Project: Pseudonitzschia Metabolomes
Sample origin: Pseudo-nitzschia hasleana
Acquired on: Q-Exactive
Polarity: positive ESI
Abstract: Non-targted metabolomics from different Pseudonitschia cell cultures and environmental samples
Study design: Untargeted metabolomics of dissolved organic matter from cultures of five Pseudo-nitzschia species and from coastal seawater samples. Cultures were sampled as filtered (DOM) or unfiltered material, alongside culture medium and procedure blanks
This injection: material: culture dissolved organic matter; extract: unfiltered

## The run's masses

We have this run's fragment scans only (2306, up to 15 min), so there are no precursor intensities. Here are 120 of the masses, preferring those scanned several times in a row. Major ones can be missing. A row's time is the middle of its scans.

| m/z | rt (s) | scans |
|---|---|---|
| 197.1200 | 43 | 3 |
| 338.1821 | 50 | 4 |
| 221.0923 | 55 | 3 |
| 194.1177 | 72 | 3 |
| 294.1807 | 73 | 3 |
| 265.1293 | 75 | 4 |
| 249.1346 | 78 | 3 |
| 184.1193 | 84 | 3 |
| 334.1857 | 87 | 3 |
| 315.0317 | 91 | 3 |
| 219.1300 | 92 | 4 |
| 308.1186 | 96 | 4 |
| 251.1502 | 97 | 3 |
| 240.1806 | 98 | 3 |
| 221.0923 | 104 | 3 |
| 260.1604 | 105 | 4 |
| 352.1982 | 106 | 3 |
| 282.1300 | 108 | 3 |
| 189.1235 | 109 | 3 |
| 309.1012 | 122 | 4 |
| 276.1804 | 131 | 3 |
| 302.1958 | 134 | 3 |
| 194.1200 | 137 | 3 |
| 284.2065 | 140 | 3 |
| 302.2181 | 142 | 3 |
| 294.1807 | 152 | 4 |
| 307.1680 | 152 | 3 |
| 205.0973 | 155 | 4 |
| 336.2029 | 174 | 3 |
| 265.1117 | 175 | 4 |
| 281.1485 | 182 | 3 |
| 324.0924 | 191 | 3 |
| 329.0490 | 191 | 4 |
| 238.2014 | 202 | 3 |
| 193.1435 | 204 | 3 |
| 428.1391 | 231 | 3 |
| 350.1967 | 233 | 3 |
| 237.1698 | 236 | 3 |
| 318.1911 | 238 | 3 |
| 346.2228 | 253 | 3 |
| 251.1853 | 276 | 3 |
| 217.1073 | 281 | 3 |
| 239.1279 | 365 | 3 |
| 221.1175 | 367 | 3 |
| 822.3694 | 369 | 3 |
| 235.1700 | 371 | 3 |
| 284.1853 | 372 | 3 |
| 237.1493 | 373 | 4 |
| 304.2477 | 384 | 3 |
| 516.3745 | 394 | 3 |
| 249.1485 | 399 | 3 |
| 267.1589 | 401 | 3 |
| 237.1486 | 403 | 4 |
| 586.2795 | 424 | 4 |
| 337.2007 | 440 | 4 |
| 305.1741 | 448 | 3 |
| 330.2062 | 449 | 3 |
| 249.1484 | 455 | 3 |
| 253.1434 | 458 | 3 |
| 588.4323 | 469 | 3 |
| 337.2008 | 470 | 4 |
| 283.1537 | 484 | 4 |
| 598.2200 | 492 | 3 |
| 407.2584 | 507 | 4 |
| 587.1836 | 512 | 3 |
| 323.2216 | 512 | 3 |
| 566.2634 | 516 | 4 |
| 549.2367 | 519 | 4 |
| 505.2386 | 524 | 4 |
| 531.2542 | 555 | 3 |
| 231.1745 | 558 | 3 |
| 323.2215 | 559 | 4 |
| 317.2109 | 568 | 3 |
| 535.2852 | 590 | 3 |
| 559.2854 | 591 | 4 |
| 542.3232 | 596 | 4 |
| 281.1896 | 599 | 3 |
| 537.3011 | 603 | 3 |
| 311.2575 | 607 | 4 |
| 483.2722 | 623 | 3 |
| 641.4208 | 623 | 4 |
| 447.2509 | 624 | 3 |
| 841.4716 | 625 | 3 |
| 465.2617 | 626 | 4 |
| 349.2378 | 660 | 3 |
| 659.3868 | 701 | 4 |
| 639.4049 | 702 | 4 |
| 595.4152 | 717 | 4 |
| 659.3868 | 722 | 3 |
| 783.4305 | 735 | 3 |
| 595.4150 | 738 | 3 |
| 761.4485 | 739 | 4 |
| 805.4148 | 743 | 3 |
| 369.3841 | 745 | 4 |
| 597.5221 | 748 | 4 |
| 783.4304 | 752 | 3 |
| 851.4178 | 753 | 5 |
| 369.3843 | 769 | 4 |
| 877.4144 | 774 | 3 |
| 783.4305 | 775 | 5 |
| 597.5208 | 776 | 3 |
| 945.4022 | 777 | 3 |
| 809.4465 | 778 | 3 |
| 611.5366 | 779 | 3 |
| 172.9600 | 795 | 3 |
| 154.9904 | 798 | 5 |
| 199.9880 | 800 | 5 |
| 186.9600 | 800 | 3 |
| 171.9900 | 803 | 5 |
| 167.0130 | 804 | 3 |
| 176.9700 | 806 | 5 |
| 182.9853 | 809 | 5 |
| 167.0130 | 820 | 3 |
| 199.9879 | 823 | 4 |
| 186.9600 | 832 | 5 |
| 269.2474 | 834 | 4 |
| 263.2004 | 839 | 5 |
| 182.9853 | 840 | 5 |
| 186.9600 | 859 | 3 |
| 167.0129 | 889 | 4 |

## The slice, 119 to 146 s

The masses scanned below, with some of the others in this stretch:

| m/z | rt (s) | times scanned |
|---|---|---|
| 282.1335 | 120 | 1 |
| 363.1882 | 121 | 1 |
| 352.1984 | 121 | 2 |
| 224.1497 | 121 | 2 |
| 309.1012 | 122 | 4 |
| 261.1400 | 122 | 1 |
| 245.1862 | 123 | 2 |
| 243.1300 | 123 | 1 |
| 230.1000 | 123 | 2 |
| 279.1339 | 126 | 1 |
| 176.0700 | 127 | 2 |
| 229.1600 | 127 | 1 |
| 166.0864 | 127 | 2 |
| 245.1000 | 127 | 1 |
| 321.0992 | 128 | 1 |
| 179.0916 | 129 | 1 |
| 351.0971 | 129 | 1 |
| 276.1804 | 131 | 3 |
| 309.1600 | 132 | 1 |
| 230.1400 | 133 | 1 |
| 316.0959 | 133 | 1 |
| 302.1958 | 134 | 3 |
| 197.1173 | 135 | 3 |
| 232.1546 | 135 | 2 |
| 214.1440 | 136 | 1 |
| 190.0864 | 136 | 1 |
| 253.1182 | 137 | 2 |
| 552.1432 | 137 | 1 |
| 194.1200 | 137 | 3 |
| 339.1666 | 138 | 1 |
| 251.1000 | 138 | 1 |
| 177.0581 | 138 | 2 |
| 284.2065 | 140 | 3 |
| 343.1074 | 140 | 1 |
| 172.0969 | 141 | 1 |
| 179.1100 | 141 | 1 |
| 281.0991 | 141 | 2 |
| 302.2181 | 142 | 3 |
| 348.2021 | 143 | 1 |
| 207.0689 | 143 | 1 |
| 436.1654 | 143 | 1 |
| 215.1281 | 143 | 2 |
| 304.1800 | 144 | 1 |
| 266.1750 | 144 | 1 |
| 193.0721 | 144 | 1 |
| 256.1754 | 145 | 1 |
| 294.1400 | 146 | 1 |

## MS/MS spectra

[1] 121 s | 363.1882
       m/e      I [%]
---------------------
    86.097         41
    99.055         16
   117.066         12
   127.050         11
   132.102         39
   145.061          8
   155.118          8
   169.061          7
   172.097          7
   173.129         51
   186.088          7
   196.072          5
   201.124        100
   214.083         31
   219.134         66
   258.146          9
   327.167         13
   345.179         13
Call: Likely formula C14H26N4O7 ([M+H]+, ion C14H27N4O7+). (p = 0.99).
Assigned peaks: 86.097 = C5H12N+; 99.055 = C4H7N2O+; 117.066 = C4H9N2O2+; 127.050 = C5H7N2O2+; 132.102 = C6H14NO2+; 145.061 = C5H9N2O3+; 155.118 = C8H15N2O+; 169.061 = C7H9N2O3+; 172.097 = C8H14NO3+; 173.129 = C8H17N2O2+; 186.088 = C7H12N3O3+; 196.072 = C8H10N3O3+; 201.124 = C9H17N2O3+; 214.083 = C8H12N3O4+; 219.134 = C9H19N2O4+; 258.146 = C11H20N3O4+; 327.167 = C14H23N4O5+ (loss of 2 H2O)

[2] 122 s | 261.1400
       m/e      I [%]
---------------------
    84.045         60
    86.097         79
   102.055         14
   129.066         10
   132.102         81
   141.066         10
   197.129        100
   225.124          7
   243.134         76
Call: By mass alone: 132.102 C6H14NO2+, 129.066 C5H9N2O2+, 102.055 C4H8NO2+, 86.097 C5H12N+, 84.045 C4H6NO+. Possible markers: 86.097 (leucine or isoleucine immonium), 84.045 (glutamate or glutamine fragment). No confident formula. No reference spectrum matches.

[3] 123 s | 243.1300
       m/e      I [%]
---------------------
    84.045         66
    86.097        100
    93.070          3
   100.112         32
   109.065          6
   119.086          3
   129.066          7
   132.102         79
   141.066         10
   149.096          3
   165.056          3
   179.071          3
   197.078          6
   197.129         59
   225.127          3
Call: By mass alone: 132.102 C6H14NO2+, 100.112 C6H14N+, 86.097 C5H12N+. Possible markers: 86.097 (leucine or isoleucine immonium). No confident formula. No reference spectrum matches.

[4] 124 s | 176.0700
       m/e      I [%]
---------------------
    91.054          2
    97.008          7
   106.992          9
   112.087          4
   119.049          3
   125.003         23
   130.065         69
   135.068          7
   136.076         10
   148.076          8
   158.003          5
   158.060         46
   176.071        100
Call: Likely formula C10H9NO2 ([M+H]+, ion C10H10NO2+). (p = 0.90).
Assigned peaks: 130.065 = C9H8N+ (loss of CH2O2); 148.076 = C9H10NO+ (loss of CO); 158.060 = C10H8NO+ (loss of H2O); 176.071 = precursor

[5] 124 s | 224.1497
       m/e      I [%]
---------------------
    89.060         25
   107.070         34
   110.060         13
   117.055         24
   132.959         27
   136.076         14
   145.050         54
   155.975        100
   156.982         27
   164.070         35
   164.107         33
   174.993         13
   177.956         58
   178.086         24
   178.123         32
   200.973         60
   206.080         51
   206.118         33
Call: By mass alone: 107.070 C4H11O3+, 89.060 C4H9O2+. Possible markers: 89.060 (polyethylene glycol unit). No confident formula. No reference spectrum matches.

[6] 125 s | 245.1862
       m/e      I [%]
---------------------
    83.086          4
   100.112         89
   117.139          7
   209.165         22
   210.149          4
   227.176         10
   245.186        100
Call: Likely formula C12H24N2O3 ([M+H]+, ion C12H25N2O3+). (p = 0.99).
Assigned peaks: 83.086 = C6H11+; 100.112 = C6H14N+; 117.139 = C6H17N2+; 209.165 = C12H21N2O+ (loss of 2 H2O); 210.149 = C12H20NO2+ (loss of H2O + NH3); 227.176 = C12H23N2O2+ (loss of H2O); 245.186 = precursor
Structure candidates for C12H24N2O3 [M+H]+, most likely first: 0.22 6-(6-aminohexylamino)-6-oxohexanoic acid, NCCCCCCNC(=O)CCCCC(=O)O (in silico); 0.78 other

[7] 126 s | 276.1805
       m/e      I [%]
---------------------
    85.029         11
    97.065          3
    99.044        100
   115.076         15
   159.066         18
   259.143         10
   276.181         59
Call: Composition C13H26NO5+; not identified further. (p = 0.98).
Assigned peaks: 85.029 = C4H5O2+; 99.044 = C5H7O2+; 115.076 = C6H11O2+; 159.066 = C7H11O4+; 276.181 = precursor

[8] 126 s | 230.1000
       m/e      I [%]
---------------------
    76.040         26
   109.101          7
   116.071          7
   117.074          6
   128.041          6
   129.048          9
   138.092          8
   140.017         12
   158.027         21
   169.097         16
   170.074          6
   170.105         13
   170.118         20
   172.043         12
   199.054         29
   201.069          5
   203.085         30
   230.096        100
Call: By mass alone: 116.071 C5H10NO2+, 76.040 C2H6NO2+. No confident formula. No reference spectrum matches.

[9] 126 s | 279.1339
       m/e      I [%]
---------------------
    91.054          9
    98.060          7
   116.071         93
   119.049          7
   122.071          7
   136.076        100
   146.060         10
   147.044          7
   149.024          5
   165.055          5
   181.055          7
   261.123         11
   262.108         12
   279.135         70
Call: Formula C14H18N2O4, ion [M+H]+. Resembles tyrosyl-proline (NC(Cc1ccc(O)cc1)C(=O)N1CCCC1C(=O)O) but not peak for peak; possibly an isomer.
Assigned peaks: 91.054 = C7H7+; 116.071 = C5H10NO2+; 119.049 = C8H7O+; 136.076 = C8H10NO+; 147.044 = C9H7O2+; 262.108 = C14H16NO4+ (loss of NH3); 279.135 = precursor

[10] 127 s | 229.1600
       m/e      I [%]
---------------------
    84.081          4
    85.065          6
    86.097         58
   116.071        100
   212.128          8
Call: By mass alone: 85.065 C5H9O+. No confident formula. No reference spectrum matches.

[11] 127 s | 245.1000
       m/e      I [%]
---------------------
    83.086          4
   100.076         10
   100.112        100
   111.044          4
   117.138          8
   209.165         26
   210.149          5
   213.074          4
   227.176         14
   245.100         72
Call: By mass alone: 100.076 C5H10NO+. No confident formula. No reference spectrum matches.

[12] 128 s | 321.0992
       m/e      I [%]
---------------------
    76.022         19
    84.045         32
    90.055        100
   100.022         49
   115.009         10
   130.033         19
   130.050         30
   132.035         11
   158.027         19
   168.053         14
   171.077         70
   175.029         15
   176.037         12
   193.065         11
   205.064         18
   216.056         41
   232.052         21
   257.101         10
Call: By mass alone: 130.050 C5H8NO3+, 90.055 C3H8NO2+, 84.045 C4H6NO+. Possible markers: 84.045 (glutamate or glutamine fragment). No confident formula. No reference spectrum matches.

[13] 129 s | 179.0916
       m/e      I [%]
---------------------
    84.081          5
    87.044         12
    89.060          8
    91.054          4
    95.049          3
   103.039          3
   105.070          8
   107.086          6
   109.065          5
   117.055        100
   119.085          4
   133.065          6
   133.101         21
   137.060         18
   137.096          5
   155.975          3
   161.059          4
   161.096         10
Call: Likely formula C7H14O5 ([M+H]+, ion C7H15O5+). (p = 0.99).
Assigned peaks: 87.044 = C4H7O2+ (loss of C3H8O3); 89.060 = C4H9O2+ (loss of C3H6O3); 117.055 = C5H9O3+ (loss of C2H6O2)

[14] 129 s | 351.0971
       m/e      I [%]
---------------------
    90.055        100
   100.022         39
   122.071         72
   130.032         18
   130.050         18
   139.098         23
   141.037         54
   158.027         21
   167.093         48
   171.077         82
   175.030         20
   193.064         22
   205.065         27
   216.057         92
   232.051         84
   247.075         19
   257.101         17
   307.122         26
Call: By mass alone: 171.077 C7H11N2O3+, 167.093 C7H11N4O+, 139.098 C6H11N4+, 130.050 C5H8NO3+, 122.071 C6H8N3+, 90.055 C3H8NO2+. Formula candidates: C11H19N4O7S+, score 0.19. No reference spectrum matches.

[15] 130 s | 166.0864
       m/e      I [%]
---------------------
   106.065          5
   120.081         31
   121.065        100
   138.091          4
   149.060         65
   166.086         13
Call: Likely formula C9H11NO2 ([M+H]+, ion C9H12NO2+). (p = 0.99).
Assigned peaks: 106.065 = C7H8N+ (loss of C2H4O2); 120.081 = C8H10N+ (loss of CH2O2); 121.065 = C8H9O+ (loss of CH3NO); 149.060 = C9H9O2+ (loss of NH3); 166.086 = precursor

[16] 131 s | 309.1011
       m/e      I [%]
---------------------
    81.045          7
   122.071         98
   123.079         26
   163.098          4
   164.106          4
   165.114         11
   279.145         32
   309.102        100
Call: [M+H]+ of C13H16N4O3S; best candidate, uncertain: cycotiamine, CC(=C1CCOC(=O)S1)N(C=O)Cc1cnc(C)nc1N. (p = 0.53).
Assigned peaks: 81.045 = C4H5N2+; 122.071 = C6H8N3+; 123.079 = C6H9N3+•; 165.114 = C8H13N4+; 309.102 = precursor
Structure candidates for C13H16N4O3S [M+H]+, most likely first: 0.53 cycotiamine, CC(=C1CCOC(=O)S1)N(C=O)Cc1cnc(C)nc1N; 0.47 other

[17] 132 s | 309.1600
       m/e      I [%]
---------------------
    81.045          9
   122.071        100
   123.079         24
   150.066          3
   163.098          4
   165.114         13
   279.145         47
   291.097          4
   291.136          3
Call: By mass alone: 165.114 C8H13N4+, 122.071 C6H8N3+, 81.045 C4H5N2+. No confident formula. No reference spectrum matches.

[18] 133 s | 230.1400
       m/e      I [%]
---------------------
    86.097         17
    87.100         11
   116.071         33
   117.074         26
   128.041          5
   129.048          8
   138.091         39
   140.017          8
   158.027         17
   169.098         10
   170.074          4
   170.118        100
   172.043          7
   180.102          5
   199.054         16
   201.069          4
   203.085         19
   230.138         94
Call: By mass alone: 170.118 C9H16NO2+, 138.091 C8H12NO+, 116.071 C5H10NO2+, 86.097 C5H12N+. Possible markers: 86.097 (leucine or isoleucine immonium). No confident formula. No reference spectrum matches.

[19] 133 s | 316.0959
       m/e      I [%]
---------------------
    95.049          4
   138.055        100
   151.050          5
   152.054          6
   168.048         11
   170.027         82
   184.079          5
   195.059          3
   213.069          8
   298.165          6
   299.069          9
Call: Ion formula probably C12H18N3O5S+. (p = 0.51).
Assigned peaks: 138.055 = C7H8NO2+; 151.050 = C7H7N2O2+; 152.054 = C8H10NS+; 168.048 = C8H10NOS+; 170.027 = C7H8NO2S+; 184.079 = C9H14NOS+; 213.069 = C9H13N2O2S+; 299.069 = C12H15N2O5S+ (loss of NH3)

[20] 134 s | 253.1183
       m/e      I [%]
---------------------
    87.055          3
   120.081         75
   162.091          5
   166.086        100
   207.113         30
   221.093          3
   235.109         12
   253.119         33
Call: Ser-phe, NC(CO)C(=O)NC(Cc1ccccc1)C(=O)O or a close isomer (C12H16N2O4, [M+H]+). (p = 0.91).
Assigned peaks: 120.081 = C8H10N+; 162.091 = C10H12NO+ (loss of C2H5NO3); 166.086 = C9H12NO2+ (loss of C3H5NO2); 207.113 = C11H15N2O2+ (loss of CH2O2); 253.119 = precursor

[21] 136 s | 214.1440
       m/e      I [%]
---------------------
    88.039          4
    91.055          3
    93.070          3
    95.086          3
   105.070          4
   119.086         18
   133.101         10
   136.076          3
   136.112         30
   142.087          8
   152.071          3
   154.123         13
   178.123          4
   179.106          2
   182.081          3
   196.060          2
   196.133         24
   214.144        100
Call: Composition C11H20NO3+; not identified further. (p = 1.00).
Assigned peaks: 88.039 = C3H6NO2+; 91.055 = C7H7+; 93.070 = C7H9+; 95.086 = C7H11+; 105.070 = C8H9+; 119.086 = C9H11+; 133.101 = C10H13+; 136.076 = C8H10NO+; 136.112 = C9H14N+ (loss of C2H6O3); 142.087 = C7H12NO2+ (loss of C4H8O); 152.071 = C8H10NO2+; 154.123 = C9H16NO+ (loss of C2H4O2); 178.123 = C11H16NO+ (loss of 2 H2O); 179.106 = C11H15O2+ (loss of H2O + NH3); 196.133 = C11H18NO2+ (loss of H2O); 214.144 = precursor

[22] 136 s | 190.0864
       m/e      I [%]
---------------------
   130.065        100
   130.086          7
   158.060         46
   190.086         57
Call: Likely formula C11H11NO2 ([M+H]+, ion C11H12NO2+). (p = 0.98).
Assigned peaks: 130.065 = C9H8N+ (loss of C2H4O2); 158.060 = C10H8NO+ (loss of CH4O); 190.086 = precursor

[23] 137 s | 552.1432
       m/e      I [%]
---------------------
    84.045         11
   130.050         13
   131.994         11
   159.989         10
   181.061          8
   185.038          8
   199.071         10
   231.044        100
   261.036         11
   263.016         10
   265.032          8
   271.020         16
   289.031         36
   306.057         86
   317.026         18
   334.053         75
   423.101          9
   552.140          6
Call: By mass alone: 130.050 C5H8NO3+, 84.045 C4H6NO+. Formula candidates: C27H26N3O8S+, score 0.09. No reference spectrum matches.

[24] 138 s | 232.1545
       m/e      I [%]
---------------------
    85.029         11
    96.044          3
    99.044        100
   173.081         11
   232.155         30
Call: Composition C11H22NO4+; not identified further. (p = 1.00).
Assigned peaks: 85.029 = C4H5O2+; 99.044 = C5H7O2+; 173.081 = C8H13O4+ (loss of C3H9N); 232.155 = precursor

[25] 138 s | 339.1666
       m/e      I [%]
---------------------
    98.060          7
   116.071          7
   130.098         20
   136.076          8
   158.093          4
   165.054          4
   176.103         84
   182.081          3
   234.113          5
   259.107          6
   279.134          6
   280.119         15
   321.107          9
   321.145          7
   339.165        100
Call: Ion formula probably C15H23N4O5+. A better scan would help confirm this. (p = 0.72).
Assigned peaks: 98.060 = C5H8NO+; 116.071 = C5H10NO2+; 130.098 = C5H12N3O+; 136.076 = C8H10NO+; 158.093 = C6H12N3O2+; 165.054 = C9H9O3+; 176.103 = C6H14N3O3+; 234.113 = C13H16NO3+; 259.107 = C14H15N2O3+; 279.134 = C14H19N2O4+ (loss of CH4N2O); 280.119 = C14H18NO5+ (loss of CH5N3); 339.165 = precursor

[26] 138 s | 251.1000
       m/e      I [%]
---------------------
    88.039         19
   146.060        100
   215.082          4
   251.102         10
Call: Likely formula C12H14N2O4 ([M+H]+, ion C12H15N2O4+). (p = 0.73).
Assigned peaks: 88.039 = C3H6NO2+; 146.060 = C9H8NO+; 251.102 = precursor
Structure candidates for C12H14N2O4 [M+H]+, most likely first: 0.13 2-acetamido-4-(2-aminophenyl)-4-oxobutanoic acid, CC(=O)NC(CC(=O)c1ccccc1N)C(=O)O; 0.87 other

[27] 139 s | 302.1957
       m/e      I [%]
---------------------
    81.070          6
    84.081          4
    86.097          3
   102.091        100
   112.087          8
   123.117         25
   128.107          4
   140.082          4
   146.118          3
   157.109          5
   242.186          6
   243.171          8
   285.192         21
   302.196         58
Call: Likely formula C15H27NO5 ([M+H]+, ion C15H28NO5+). (p = 0.94).
Assigned peaks: 81.070 = C6H9+; 102.091 = C5H12NO+; 123.117 = C9H15+; 302.196 = precursor
Structure candidates for C15H27NO5 [M+H]+, most likely first: 0.57 CC1(C)CC(OC(=O)CCC(=O)O)CC(C)(C)N1CCO; 0.05 CC1(C)CC(O)CC(C)(C)N1CCOC(=O)CCC(=O)O; 0.04 CCON1C(C)(C)CC(OC(=O)CCC(=O)O)CC1(C)C; 0.03 CC(O)N1C(C)(C)CC(OC(=O)CCC(=O)O)CC1(C)C; 0.31 other

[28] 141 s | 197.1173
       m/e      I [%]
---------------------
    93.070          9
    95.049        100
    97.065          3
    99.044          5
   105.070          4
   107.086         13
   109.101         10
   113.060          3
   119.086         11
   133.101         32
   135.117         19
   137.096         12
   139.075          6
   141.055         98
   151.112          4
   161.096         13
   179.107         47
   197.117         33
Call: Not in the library, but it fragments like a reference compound (C=CCc1cc(OC)c(O)cc1C) offset by +18.0106 = +H2O. Ion formula C11H17O3+. Treat the relationship as a lead only.
Assigned peaks: 93.070 = C7H9+; 95.049 = C6H7O+; 105.070 = C8H9+ (loss of C3H8O3); 107.086 = C8H11+ (loss of C3H6O3); 109.101 = C8H13+ (loss of C3H4O3); 113.060 = C6H9O2+ (loss of C5H8O); 119.086 = C9H11+ (loss of C2H6O3); 133.101 = C10H13+ (loss of CH2O2 + H2O); 135.117 = C10H15+ (loss of CH2O3); 137.096 = C9H13O+ (loss of C2H4O2); 139.075 = C8H11O2+ (loss of C3H6O); 141.055 = C7H9O3+ (loss of C4H8); 151.112 = C10H15O+ (loss of CH2O2); 161.096 = C11H13O+ (loss of 2 H2O); 179.107 = C11H15O2+ (loss of H2O); 197.117 = precursor

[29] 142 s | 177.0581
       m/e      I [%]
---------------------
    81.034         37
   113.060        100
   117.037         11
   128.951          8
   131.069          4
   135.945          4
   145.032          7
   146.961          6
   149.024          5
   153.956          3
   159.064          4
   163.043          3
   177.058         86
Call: Neutral losses: C2H4O2 to 117.037. Formula candidates: C7H13O3S+, score 0.69. Assuming C7H13O3S+: peaks explained: 145.032 C6H9O2S+, 117.037 C5H9OS+, 113.060 C6H9O2+, 81.034 C5H5O+. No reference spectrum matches.

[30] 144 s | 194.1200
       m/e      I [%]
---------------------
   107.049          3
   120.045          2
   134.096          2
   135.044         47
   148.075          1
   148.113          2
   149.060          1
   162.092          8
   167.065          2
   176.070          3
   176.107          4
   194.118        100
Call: Likely formula C11H15NO2 ([M+H]+, ion C11H16NO2+). (p = 0.86).
Assigned peaks: 107.049 = C7H7O+ (loss of C4H9NO); 120.045 = C7H6NO+ (loss of C4H10O); 134.096 = C9H12N+ (loss of C2H4O2); 135.044 = C8H7O2+ (loss of C3H9N); 162.092 = C10H12NO+ (loss of CH4O); 176.107 = C11H14NO+ (loss of H2O); 194.118 = precursor
Structure candidates for C11H15NO2 [M+H]+, most likely first: 0.04 1,3-Benzodioxolylbutanamine, CCC(N)Cc1ccc2c(c1)OCO2; 0.03 CNC(C)Cc1cccc(C(=O)O)c1 (in silico); 0.03 2-phenyl-2-(propan-2-ylamino)acetic acid, CC(C)NC(C(=O)O)c1ccccc1; 0.90 other

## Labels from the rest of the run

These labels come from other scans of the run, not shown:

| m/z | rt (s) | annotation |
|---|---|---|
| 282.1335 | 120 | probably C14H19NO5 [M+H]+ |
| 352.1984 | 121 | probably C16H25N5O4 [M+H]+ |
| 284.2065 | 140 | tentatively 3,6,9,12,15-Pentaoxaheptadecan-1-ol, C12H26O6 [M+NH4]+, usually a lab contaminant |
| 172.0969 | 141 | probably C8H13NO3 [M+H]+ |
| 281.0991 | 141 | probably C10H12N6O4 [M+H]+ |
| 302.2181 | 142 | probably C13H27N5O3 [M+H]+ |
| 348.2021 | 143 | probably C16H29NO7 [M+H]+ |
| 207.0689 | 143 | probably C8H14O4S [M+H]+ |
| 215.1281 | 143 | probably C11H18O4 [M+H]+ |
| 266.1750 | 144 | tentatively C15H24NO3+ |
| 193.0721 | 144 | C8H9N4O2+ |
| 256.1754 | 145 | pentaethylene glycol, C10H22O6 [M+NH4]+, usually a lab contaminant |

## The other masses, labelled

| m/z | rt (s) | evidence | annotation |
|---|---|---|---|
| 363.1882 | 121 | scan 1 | probably C14H26N4O7 [M+H]+ |
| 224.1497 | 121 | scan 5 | unassigned |
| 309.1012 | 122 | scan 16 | tentatively cycotiamine, C13H16N4O3S [M+H]+ |
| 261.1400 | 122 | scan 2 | unassigned |
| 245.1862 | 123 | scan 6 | probably C12H24N2O3 [M+H]+ |
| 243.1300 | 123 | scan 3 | unassigned |
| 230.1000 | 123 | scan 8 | unassigned |
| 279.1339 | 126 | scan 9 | tentatively tyrosyl-proline or an isomer, C14H18N2O4 [M+H]+ |
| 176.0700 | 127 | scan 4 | probably C10H9NO2 [M+H]+ |
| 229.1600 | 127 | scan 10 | unassigned |
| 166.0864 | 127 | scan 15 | probably C9H11NO2 [M+H]+ |
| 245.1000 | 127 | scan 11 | unassigned |
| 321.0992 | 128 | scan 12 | unassigned |
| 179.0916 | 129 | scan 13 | probably C7H14O5 [M+H]+ |
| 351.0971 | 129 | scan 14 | unassigned |
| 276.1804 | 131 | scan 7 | C13H26NO5+ |
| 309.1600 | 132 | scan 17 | unassigned |
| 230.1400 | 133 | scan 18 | unassigned |
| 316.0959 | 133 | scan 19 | tentatively C12H18N3O5S+ |
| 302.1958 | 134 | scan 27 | probably C15H27NO5 [M+H]+ |
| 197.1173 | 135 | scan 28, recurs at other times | C11H17O3+ (perhaps background, or a peak's tail) |
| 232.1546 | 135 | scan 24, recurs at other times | C11H22NO4+ (perhaps background, or a peak's tail) |
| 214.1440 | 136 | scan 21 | C11H20NO3+ |
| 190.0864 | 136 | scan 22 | probably C11H11NO2 [M+H]+ |
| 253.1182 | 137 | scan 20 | Ser-phe or an isomer, C12H16N2O4 [M+H]+ |
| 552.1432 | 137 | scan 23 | unassigned |
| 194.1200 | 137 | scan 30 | probably C11H15NO2 [M+H]+ |
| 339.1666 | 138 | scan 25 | tentatively C15H23N4O5+ |
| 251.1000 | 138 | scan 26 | probably C12H14N2O4 [M+H]+ |
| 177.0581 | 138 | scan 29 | unassigned |
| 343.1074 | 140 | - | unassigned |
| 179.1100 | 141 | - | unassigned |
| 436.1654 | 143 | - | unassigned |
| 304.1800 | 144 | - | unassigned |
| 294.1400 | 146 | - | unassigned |